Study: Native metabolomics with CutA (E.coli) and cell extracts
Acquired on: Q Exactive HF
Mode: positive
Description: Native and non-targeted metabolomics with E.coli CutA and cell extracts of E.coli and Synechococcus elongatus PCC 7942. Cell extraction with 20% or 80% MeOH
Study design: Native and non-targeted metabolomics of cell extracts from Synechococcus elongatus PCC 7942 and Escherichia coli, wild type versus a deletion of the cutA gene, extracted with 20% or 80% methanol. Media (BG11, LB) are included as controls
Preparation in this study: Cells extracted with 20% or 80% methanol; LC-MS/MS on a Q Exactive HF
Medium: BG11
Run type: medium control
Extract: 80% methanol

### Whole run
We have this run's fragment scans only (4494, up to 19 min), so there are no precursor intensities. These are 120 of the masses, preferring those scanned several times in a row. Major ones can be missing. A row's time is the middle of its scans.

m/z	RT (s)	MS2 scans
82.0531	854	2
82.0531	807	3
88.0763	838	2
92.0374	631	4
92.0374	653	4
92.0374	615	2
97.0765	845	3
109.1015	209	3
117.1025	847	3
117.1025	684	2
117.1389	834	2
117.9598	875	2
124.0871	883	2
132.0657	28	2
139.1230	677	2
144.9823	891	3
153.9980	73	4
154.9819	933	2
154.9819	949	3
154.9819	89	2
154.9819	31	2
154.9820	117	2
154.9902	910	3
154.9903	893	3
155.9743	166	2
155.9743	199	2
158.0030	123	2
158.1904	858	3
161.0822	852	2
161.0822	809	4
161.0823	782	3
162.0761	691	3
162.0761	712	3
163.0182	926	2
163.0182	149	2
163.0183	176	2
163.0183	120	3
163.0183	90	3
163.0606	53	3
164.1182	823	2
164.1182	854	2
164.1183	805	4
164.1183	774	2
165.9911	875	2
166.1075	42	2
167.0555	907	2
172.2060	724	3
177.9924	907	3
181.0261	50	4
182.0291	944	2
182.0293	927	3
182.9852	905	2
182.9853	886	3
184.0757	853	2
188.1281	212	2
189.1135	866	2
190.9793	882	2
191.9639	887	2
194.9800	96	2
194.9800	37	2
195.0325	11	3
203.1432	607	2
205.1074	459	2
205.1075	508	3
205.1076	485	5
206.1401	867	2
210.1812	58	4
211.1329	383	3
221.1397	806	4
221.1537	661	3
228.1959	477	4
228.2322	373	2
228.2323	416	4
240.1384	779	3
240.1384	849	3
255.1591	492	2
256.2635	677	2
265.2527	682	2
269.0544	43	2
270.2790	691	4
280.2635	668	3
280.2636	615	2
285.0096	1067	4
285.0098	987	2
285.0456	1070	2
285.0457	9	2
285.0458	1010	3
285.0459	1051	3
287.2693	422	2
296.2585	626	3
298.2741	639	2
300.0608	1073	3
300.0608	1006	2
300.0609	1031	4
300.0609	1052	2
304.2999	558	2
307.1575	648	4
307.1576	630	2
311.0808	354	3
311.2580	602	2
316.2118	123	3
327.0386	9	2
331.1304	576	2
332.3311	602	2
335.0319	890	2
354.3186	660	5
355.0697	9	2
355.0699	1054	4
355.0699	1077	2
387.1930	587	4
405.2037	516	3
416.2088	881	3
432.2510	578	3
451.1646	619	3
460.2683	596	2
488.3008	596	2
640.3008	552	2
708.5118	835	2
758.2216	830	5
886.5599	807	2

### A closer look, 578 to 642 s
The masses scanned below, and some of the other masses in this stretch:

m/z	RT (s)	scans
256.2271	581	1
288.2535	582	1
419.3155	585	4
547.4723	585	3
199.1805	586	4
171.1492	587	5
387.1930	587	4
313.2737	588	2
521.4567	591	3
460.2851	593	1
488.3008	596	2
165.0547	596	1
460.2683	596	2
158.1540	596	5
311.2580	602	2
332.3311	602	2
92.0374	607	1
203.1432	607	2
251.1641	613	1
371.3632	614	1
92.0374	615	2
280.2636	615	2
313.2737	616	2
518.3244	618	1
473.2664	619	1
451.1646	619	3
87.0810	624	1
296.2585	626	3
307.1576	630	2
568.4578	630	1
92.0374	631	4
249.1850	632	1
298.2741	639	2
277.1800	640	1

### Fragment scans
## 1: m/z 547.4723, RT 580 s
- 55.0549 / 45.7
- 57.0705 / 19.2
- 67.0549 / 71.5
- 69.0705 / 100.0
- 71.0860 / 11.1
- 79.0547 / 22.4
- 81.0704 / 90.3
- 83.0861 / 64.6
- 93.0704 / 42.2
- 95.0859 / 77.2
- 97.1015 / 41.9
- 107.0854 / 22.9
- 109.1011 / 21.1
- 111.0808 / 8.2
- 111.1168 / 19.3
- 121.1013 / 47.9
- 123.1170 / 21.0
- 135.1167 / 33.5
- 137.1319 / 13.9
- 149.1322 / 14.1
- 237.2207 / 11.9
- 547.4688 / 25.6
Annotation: C35H63O4+; most likely C35H64O5 as [M+H-H2O]+. No structure assigned. (p = 0.95). Likely class: Glycerolipids.
Fragment ions: m/z 547.4688 precursor; m/z 149.1322 C11H17+; m/z 137.1319 C10H17+; m/z 135.1167 C10H15+; m/z 123.1170 C9H15+; m/z 121.1013 C9H13+; m/z 111.1168 C8H15+; m/z 111.0808 C7H11O+; m/z 109.1011 C8H13+; m/z 107.0854 C8H11+; m/z 97.1015 C7H13+; m/z 95.0859 C7H11+; m/z 93.0704 C7H9+; m/z 83.0861 C6H11+; m/z 81.0704 C6H9+; m/z 79.0547 C6H7+; m/z 71.0860 C5H11+; m/z 69.0705 C5H9+; m/z 67.0549 C5H7+; m/z 57.0705 C4H9+; m/z 55.0549 C4H7+

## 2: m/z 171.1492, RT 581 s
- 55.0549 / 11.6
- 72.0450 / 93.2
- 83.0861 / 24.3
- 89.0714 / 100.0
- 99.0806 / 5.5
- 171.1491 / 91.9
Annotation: C9H19N2O+; most likely C9H18N2O as [M+H]+. No structure assigned. (p = 0.90).
Fragment ions: m/z 171.1491 precursor; m/z 99.0806 C6H11O+ loss of C3H8N2; m/z 89.0714 C3H9N2O+ loss of C6H10; m/z 83.0861 C6H11+ loss of C3H8N2O; m/z 72.0450 C3H6NO+ loss of C6H13N; m/z 55.0549 C4H7+
Candidates for C9H18N2O [M+H]+, with the chance of each: 3-Cyclohexyl-1,1-dimethylurea, CN(C)C(=O)NC1CCCCC1 (0.28); not listed (0.72)

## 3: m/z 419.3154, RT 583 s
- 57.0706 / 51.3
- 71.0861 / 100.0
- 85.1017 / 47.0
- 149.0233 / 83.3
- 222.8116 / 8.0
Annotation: Level 4: C26H42O4 | [M+H]+.
Fragment ions: m/z 149.0233 C8H5O3+; m/z 85.1017 C6H13+; m/z 71.0861 C5H11+; m/z 57.0706 C4H9+

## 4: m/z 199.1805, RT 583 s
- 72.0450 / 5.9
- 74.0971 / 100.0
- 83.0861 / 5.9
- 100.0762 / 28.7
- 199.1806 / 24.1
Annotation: C11H23N2O+; most likely C11H22N2O as [M+H]+. No structure assigned. (p = 0.96). Likely class: Organic carbonic acids and derivatives.
Fragment ions: m/z 199.1806 precursor; m/z 100.0762 C5H10NO+ loss of C6H13N; m/z 83.0861 C6H11+; m/z 74.0971 C4H12N+; m/z 72.0450 C3H6NO+
Candidates for C11H22N2O [M+H]+, with the chance of each: 3-cyclohexyl-1,1-diethylurea, CCN(CC)C(=O)NC1CCCCC1 (0.20); not listed (0.80)

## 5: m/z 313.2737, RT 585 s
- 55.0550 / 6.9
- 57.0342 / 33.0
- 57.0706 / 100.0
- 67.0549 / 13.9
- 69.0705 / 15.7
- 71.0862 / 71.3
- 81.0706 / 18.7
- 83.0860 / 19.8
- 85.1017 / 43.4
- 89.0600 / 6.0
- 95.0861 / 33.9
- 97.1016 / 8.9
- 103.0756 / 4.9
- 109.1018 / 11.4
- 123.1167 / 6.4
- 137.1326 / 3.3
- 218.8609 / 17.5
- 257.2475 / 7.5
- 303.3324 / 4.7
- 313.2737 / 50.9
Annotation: The ion is C19H37O3+. (p = 1.00). Likely class: Glycerolipids.
Fragment ions: m/z 313.2737 precursor; m/z 257.2475 C16H33O2+ loss of C3H4O; m/z 123.1167 C9H15+; m/z 109.1018 C8H13+; m/z 103.0756 C5H11O2+; m/z 97.1016 C7H13+; m/z 95.0861 C7H11+; m/z 85.1017 C6H13+; m/z 83.0860 C6H11+; m/z 81.0706 C6H9+; m/z 71.0862 C5H11+; m/z 69.0705 C5H9+; m/z 67.0549 C5H7+; m/z 57.0706 C4H9+; m/z 57.0342 C3H5O+; m/z 55.0550 C4H7+

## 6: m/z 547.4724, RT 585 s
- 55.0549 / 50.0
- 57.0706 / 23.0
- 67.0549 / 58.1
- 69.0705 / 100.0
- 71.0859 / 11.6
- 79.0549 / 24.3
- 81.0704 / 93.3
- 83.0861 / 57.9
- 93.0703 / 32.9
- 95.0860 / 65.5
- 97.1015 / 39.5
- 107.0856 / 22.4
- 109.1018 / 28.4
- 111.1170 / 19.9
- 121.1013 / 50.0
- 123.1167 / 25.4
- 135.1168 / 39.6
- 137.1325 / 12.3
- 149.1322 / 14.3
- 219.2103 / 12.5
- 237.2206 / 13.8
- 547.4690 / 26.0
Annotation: C35H63O4+; most likely C35H64O5 as [M+H-H2O]+. No structure assigned. (p = 0.95). Likely class: Glycerolipids.
Fragment ions: m/z 547.4690 precursor; m/z 219.2103 C16H27+; m/z 149.1322 C11H17+; m/z 137.1325 C10H17+; m/z 135.1168 C10H15+; m/z 123.1167 C9H15+; m/z 121.1013 C9H13+; m/z 111.1170 C8H15+; m/z 109.1018 C8H13+; m/z 107.0856 C8H11+; m/z 97.1015 C7H13+; m/z 95.0860 C7H11+; m/z 93.0703 C7H9+; m/z 83.0861 C6H11+; m/z 81.0704 C6H9+; m/z 79.0549 C6H7+; m/z 71.0859 C5H11+; m/z 69.0705 C5H9+; m/z 67.0549 C5H7+; m/z 57.0706 C4H9+; m/z 55.0549 C4H7+

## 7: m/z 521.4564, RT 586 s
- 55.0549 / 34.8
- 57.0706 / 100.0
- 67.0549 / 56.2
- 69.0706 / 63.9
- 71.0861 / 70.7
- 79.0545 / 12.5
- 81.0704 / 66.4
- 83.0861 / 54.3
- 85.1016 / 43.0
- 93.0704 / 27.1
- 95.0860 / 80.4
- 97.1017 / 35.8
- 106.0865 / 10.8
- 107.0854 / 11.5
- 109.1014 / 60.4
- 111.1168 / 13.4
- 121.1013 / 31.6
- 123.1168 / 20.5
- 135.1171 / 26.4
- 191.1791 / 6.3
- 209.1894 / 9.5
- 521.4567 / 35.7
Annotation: C33H61O4+; most likely C33H62O5 as [M+H-H2O]+. No structure assigned. (p = 0.93).
Fragment ions: m/z 521.4567 precursor; m/z 191.1791 C14H23+; m/z 135.1171 C10H15+; m/z 123.1168 C9H15+; m/z 121.1013 C9H13+; m/z 111.1168 C8H15+; m/z 109.1014 C8H13+; m/z 107.0854 C8H11+; m/z 97.1017 C7H13+; m/z 95.0860 C7H11+; m/z 93.0704 C7H9+; m/z 85.1016 C6H13+; m/z 83.0861 C6H11+; m/z 81.0704 C6H9+; m/z 79.0545 C6H7+; m/z 71.0861 C5H11+; m/z 69.0706 C5H9+; m/z 67.0549 C5H7+; m/z 57.0706 C4H9+; m/z 55.0549 C4H7+

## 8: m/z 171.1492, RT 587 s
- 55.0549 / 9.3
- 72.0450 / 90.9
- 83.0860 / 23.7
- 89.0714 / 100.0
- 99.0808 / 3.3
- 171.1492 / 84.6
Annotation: C9H19N2O+; most likely C9H18N2O as [M+H]+. No structure assigned. (p = 0.90).
Fragment ions: m/z 171.1492 precursor; m/z 89.0714 C3H9N2O+ loss of C6H10; m/z 83.0860 C6H11+ loss of C3H8N2O; m/z 72.0450 C3H6NO+ loss of C6H13N; m/z 55.0549 C4H7+
Candidates for C9H18N2O [M+H]+, with the chance of each: 3-Cyclohexyl-1,1-dimethylurea, CN(C)C(=O)NC1CCCCC1 (0.28); not listed (0.72)

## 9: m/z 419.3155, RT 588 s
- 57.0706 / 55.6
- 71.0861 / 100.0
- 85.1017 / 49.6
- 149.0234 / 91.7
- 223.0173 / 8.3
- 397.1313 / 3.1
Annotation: Level 4: C26H42O4 | [M+H]+.
Fragment ions: m/z 149.0234 C8H5O3+; m/z 85.1017 C6H13+; m/z 71.0861 C5H11+; m/z 57.0706 C4H9+

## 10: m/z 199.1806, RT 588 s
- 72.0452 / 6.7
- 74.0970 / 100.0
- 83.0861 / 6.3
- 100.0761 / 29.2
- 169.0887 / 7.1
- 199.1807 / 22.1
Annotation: C11H23N2O+; most likely C11H22N2O as [M+H]+. No structure assigned. (p = 0.96).
Fragment ions: m/z 199.1807 precursor; m/z 100.0761 C5H10NO+ loss of C6H13N; m/z 83.0861 C6H11+; m/z 74.0970 C4H12N+; m/z 72.0452 C3H6NO+
Candidates for C11H22N2O [M+H]+, with the chance of each: 3-cyclohexyl-1,1-diethylurea, CCN(CC)C(=O)NC1CCCCC1 (0.20); not listed (0.80)

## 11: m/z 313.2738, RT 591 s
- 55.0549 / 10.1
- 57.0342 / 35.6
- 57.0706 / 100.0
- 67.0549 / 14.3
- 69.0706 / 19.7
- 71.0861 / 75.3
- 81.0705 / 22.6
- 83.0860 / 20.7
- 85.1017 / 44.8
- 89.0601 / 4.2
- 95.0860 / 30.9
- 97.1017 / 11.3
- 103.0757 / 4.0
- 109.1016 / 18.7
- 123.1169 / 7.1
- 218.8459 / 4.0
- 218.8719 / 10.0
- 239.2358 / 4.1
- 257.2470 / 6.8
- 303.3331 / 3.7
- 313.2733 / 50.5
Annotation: The ion is C19H37O3+. (p = 1.00). Likely class: Glycerolipids.
Fragment ions: m/z 313.2733 precursor; m/z 123.1169 C9H15+; m/z 109.1016 C8H13+; m/z 103.0757 C5H11O2+; m/z 97.1017 C7H13+; m/z 95.0860 C7H11+; m/z 85.1017 C6H13+; m/z 83.0860 C6H11+; m/z 81.0705 C6H9+; m/z 71.0861 C5H11+; m/z 69.0706 C5H9+; m/z 67.0549 C5H7+; m/z 57.0706 C4H9+; m/z 57.0342 C3H5O+; m/z 55.0549 C4H7+

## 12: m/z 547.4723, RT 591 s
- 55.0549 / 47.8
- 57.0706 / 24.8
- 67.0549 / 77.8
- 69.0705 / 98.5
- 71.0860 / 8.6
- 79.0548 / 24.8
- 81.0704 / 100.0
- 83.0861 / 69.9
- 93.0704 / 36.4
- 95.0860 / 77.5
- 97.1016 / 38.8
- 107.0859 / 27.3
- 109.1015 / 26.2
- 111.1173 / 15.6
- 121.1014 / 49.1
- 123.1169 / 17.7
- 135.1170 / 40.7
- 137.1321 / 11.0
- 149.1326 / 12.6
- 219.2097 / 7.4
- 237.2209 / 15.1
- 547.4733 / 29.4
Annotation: C35H63O4+; most likely C35H64O5 as [M+H-H2O]+. No structure assigned. (p = 0.95).
Fragment ions: m/z 547.4733 precursor; m/z 237.2209 C16H29O+; m/z 149.1326 C11H17+; m/z 137.1321 C10H17+; m/z 135.1170 C10H15+; m/z 123.1169 C9H15+; m/z 121.1014 C9H13+; m/z 111.1173 C8H15+; m/z 109.1015 C8H13+; m/z 107.0859 C8H11+; m/z 97.1016 C7H13+; m/z 95.0860 C7H11+; m/z 93.0704 C7H9+; m/z 83.0861 C6H11+; m/z 81.0704 C6H9+; m/z 79.0548 C6H7+; m/z 71.0860 C5H11+; m/z 69.0705 C5H9+; m/z 67.0549 C5H7+; m/z 57.0706 C4H9+; m/z 55.0549 C4H7+

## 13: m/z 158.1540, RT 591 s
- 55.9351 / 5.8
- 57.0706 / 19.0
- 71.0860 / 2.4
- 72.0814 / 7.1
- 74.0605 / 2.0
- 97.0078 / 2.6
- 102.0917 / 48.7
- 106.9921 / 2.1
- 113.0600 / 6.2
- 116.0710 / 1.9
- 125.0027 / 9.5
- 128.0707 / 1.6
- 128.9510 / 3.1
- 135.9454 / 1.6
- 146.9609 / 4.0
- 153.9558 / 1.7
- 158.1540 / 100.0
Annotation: The ion is C9H20NO+. (p = 1.00).
Fragment ions: m/z 158.1540 precursor; m/z 102.0917 C5H12NO+ loss of C4H8; m/z 74.0605 C3H8NO+ loss of C6H12; m/z 72.0814 C4H10N+ loss of C5H10O; m/z 71.0860 C5H11+ loss of C4H9NO; m/z 57.0706 C4H9+

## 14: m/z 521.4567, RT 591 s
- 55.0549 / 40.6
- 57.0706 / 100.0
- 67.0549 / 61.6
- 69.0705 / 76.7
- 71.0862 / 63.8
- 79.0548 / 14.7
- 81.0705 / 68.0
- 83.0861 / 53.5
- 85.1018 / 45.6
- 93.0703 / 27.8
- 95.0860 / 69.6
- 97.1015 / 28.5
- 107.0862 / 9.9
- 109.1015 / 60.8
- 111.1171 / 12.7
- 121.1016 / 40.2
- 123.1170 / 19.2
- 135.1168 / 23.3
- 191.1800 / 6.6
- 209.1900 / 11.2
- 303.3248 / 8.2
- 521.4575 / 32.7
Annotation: C33H61O4+; most likely C33H62O5 as [M+H-H2O]+. No structure assigned. (p = 0.92). Likely class: Glycerolipids.
Fragment ions: m/z 521.4575 precursor; m/z 209.1900 C14H25O+; m/z 191.1800 C14H23+; m/z 135.1168 C10H15+; m/z 123.1170 C9H15+; m/z 121.1016 C9H13+; m/z 111.1171 C8H15+; m/z 109.1015 C8H13+; m/z 107.0862 C8H11+; m/z 97.1015 C7H13+; m/z 95.0860 C7H11+; m/z 93.0703 C7H9+; m/z 85.1018 C6H13+; m/z 83.0861 C6H11+; m/z 81.0705 C6H9+; m/z 79.0548 C6H7+; m/z 71.0862 C5H11+; m/z 69.0705 C5H9+; m/z 67.0549 C5H7+; m/z 57.0706 C4H9+; m/z 55.0549 C4H7+

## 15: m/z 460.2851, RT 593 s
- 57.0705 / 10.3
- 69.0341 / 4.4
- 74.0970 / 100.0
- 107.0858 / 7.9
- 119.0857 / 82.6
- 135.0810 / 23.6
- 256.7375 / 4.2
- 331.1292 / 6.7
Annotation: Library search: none. Formula candidates: C30H38NO3+ 0.89. The first would be C30H37NO3 as [M+H]+. Assuming C30H38NO3+: fragments: 135.0810 C9H11O+, 119.0857 C9H11+, 107.0858 C8H11+, 74.0970 C4H12N+, 69.0341 C4H5O+, 57.0705 C4H9+.

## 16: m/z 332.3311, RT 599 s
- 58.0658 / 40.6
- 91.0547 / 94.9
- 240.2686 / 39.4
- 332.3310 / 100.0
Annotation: Benzyl-dimethyl-tetradecylammonium, CCCCCCCCCCCCCC[N+](C)(C)Cc1ccccc1 or a close isomer (C23H42N, [M]+). (p = 0.97). Likely class: Benzene and substituted derivatives.
Fragment ions: m/z 332.3310 precursor; m/z 240.2686 C16H34N+ loss of C7H8; m/z 91.0547 C7H7+; m/z 58.0658 C3H8N+

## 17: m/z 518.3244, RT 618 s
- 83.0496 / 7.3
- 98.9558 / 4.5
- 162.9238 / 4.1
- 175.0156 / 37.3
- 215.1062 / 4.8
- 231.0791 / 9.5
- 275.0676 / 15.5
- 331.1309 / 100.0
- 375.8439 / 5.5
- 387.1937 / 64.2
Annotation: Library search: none. Formula candidates: C26H49NO7P+ 0.77. The first would be C26H48NO7P as [M+H]+. Assuming C26H49NO7P+: fragments: 387.1937 C19H32O6P+, 331.1309 C15H24O6P+, 275.0676 C11H16O6P+, 231.0791 C10H16O4P+, 175.0156 C6H8O4P+, 83.0496 C5H7O+.

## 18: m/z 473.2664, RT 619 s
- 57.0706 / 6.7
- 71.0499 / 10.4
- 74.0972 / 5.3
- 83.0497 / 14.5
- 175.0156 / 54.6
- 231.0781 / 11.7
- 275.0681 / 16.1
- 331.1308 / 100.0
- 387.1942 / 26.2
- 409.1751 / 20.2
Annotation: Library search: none. Formula candidates: C24H42O7P+ 0.53; C29H38NaO4+ 0.13. The first would be C24H41O7P as [M+H]+. Assuming C24H42O7P+: fragments: 387.1942 C19H32O6P+, 331.1308 C15H24O6P+, 275.0681 C11H16O6P+, 231.0781 C10H16O4P+, 175.0156 C6H8O4P+, 83.0497 C5H7O+, 71.0499 C4H7O+, 57.0706 C4H9+.

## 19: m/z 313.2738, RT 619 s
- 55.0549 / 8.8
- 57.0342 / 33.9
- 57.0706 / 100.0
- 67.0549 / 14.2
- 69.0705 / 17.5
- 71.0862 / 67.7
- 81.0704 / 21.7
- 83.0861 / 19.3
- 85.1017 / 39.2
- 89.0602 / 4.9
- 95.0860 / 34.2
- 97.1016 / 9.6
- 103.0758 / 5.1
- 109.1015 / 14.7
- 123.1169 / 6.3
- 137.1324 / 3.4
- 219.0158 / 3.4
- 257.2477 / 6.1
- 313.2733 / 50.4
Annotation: The ion is C19H37O3+. (p = 1.00). Likely class: Glycerolipids.
Fragment ions: m/z 313.2733 precursor; m/z 257.2477 C16H33O2+ loss of C3H4O; m/z 123.1169 C9H15+; m/z 109.1015 C8H13+; m/z 103.0758 C5H11O2+; m/z 97.1016 C7H13+; m/z 95.0860 C7H11+; m/z 85.1017 C6H13+; m/z 83.0861 C6H11+; m/z 81.0704 C6H9+; m/z 71.0862 C5H11+; m/z 69.0705 C5H9+; m/z 67.0549 C5H7+; m/z 57.0706 C4H9+; m/z 57.0342 C3H5O+; m/z 55.0549 C4H7+

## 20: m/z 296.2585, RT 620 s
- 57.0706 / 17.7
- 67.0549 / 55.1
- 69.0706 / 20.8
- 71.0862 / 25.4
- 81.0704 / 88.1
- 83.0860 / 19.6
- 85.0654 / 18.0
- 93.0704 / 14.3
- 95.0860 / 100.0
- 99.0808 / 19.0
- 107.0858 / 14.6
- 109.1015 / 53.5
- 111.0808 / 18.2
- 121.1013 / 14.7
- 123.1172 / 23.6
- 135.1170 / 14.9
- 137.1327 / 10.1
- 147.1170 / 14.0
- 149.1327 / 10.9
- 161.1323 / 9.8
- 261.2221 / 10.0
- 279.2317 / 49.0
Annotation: The ion is C18H34NO2+. (p = 1.00).
Fragment ions: m/z 279.2317 C18H31O2+ loss of NH3; m/z 261.2221 C18H29O+ loss of H2O + NH3; m/z 161.1323 C12H17+; m/z 149.1327 C11H17+; m/z 147.1170 C11H15+; m/z 137.1327 C10H17+; m/z 135.1170 C10H15+; m/z 123.1172 C9H15+; m/z 121.1013 C9H13+; m/z 111.0808 C7H11O+; m/z 109.1015 C8H13+; m/z 107.0858 C8H11+; m/z 99.0808 C6H11O+; m/z 95.0860 C7H11+; m/z 93.0704 C7H9+; m/z 85.0654 C5H9O+; m/z 83.0860 C6H11+; m/z 81.0704 C6H9+; m/z 71.0862 C5H11+; m/z 69.0706 C5H9+; m/z 67.0549 C5H7+; m/z 57.0706 C4H9+

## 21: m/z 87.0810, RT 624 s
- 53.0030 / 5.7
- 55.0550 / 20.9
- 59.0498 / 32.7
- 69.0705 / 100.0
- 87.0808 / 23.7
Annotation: C5H11O+; most likely C5H10O as [M+H]+. No structure assigned. (p = 0.99).
Fragment ions: m/z 87.0808 precursor; m/z 69.0705 C5H9+ loss of H2O; m/z 59.0498 C3H7O+ loss of C2H4; m/z 55.0550 C4H7+ loss of CH4O
Candidates for C5H10O [M+H]+, with the chance of each: Pentanal, CCCCC=O (0.20); Isovaleraldehyde, CC(C)CC=O (0.07); 2-methylbutanal, CCC(C)C=O (0.06); 2-methyl-3-buten-2-ol, C=CC(C)(C)O (0.05); not listed (0.62)

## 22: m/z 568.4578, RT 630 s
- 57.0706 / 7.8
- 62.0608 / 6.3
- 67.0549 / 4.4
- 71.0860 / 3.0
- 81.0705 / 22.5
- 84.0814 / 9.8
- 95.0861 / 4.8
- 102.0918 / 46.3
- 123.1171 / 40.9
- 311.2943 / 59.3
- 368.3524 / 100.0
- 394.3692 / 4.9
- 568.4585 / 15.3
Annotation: The ion is C33H62NO6+. (p = 0.99). Likely class: Fatty Acyls.
Fragment ions: m/z 568.4585 precursor; m/z 394.3692 C25H48NO2+; m/z 368.3524 C23H46NO2+; m/z 311.2943 C20H39O2+; m/z 123.1171 C9H15+; m/z 102.0918 C5H12NO+; m/z 95.0861 C7H11+; m/z 84.0814 C5H10N+; m/z 81.0705 C6H9+; m/z 67.0549 C5H7+; m/z 62.0608 C2H8NO+; m/z 57.0706 C4H9+

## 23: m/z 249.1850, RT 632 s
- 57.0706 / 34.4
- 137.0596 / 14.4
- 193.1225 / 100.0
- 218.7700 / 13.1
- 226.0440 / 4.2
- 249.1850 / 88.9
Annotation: [M+H]+ of C16H24O2; probably 3',5'-Bis(tert-butyl)-4'-hydroxyacetophenone, CC(=O)c1cc(C(C)(C)C)c(O)c(C(C)(C)C)c1 or a near isomer. (p = 0.71).
Fragment ions: m/z 249.1850 precursor; m/z 193.1225 C12H17O2+ loss of C4H8; m/z 137.0596 C8H9O2+; m/z 57.0706 C4H9+
Candidates for C16H24O2 [M+H]+, with the chance of each: 3',5'-Bis(tert-butyl)-4'-hydroxyacetophenone, CC(=O)c1cc(C(C)(C)C)c(O)c(C(C)(C)C)c1 (0.38); 1-(3,5-ditert-butyl-2-hydroxyphenyl)ethanone, CC(=O)c1cc(C(C)(C)C)cc(C(C)(C)C)c1O (0.03); 7-tert-butyl-2,2,8-trimethyl-3,4-dihydrochromen-6-ol, Cc1c2c(cc(O)c1C(C)(C)C)CCC(C)(C)O2 (0.03); not listed (0.56)

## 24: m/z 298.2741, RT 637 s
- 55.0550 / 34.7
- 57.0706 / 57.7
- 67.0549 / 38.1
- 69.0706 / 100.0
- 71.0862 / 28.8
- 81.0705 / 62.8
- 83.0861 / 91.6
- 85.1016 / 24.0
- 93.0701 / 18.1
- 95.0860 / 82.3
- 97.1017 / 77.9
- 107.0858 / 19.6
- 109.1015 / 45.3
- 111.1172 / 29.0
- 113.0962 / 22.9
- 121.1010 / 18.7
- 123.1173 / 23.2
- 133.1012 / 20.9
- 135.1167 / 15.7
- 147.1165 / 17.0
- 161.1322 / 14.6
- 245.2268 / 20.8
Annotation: The ion is C18H36NO2+. (p = 1.00).
Fragment ions: m/z 245.2268 C18H29+ loss of 2 H2O + NH3; m/z 161.1322 C12H17+; m/z 147.1165 C11H15+; m/z 135.1167 C10H15+; m/z 133.1012 C10H13+; m/z 123.1173 C9H15+; m/z 121.1010 C9H13+; m/z 113.0962 C7H13O+; m/z 111.1172 C8H15+; m/z 109.1015 C8H13+; m/z 107.0858 C8H11+; m/z 97.1017 C7H13+; m/z 95.0860 C7H11+; m/z 93.0701 C7H9+; m/z 85.1016 C6H13+; m/z 83.0861 C6H11+; m/z 81.0705 C6H9+; m/z 71.0862 C5H11+; m/z 69.0706 C5H9+; m/z 67.0549 C5H7+; m/z 57.0706 C4H9+; m/z 55.0550 C4H7+

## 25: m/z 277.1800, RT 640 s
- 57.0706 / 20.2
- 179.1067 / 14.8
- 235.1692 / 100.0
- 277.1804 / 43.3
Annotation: The ion is C17H25O3+. (p = 0.99).
Fragment ions: m/z 277.1804 precursor; m/z 235.1692 C15H23O2+ loss of C2H2O; m/z 179.1067 C11H15O2+ loss of C6H10O; m/z 57.0706 C4H9+

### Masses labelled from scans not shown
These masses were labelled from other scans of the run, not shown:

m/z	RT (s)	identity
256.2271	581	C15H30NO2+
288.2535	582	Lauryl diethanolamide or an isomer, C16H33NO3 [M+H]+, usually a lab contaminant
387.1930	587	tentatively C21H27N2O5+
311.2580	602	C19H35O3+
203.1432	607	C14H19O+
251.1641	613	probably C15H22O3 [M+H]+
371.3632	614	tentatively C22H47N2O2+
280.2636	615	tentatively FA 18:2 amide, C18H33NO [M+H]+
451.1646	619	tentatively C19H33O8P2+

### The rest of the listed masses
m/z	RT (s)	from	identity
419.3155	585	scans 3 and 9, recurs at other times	probably C26H42O4 [M+H]+ (perhaps background, or a peak's tail)
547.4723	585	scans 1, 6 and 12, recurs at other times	probably C35H64O5 [M+H-H2O]+ (perhaps background, or a peak's tail)
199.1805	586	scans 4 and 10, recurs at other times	probably C11H22N2O [M+H]+ (perhaps background, or a peak's tail)
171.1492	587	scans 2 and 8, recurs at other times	probably C9H18N2O [M+H]+ (perhaps background, or a peak's tail)
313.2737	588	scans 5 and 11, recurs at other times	C19H37O3+ (perhaps background, or a peak's tail)
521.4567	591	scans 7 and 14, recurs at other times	probably C33H62O5 [M+H-H2O]+ (perhaps background, or a peak's tail)
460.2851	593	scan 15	unknown
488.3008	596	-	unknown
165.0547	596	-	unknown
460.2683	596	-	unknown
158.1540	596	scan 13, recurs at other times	C9H20NO+ (perhaps background, or a peak's tail)
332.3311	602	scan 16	Benzyl-dimethyl-tetradecylammonium or an isomer, C23H42N [M]+, usually a lab contaminant
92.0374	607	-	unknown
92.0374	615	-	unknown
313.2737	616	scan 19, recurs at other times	C19H37O3+ (perhaps background, or a peak's tail)
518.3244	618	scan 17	unknown
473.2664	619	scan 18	unknown
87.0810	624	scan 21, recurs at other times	probably C5H10O [M+H]+ (perhaps background, or a peak's tail)
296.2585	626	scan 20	C18H34NO2+
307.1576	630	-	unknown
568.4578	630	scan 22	C33H62NO6+
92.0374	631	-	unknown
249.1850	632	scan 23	likely 3',5'-Bis(tert-butyl)-4'-hydroxyacetophenone or an isomer, C16H24O2 [M+H]+, usually a lab contaminant
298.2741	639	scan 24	C18H36NO2+
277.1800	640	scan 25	C17H25O3+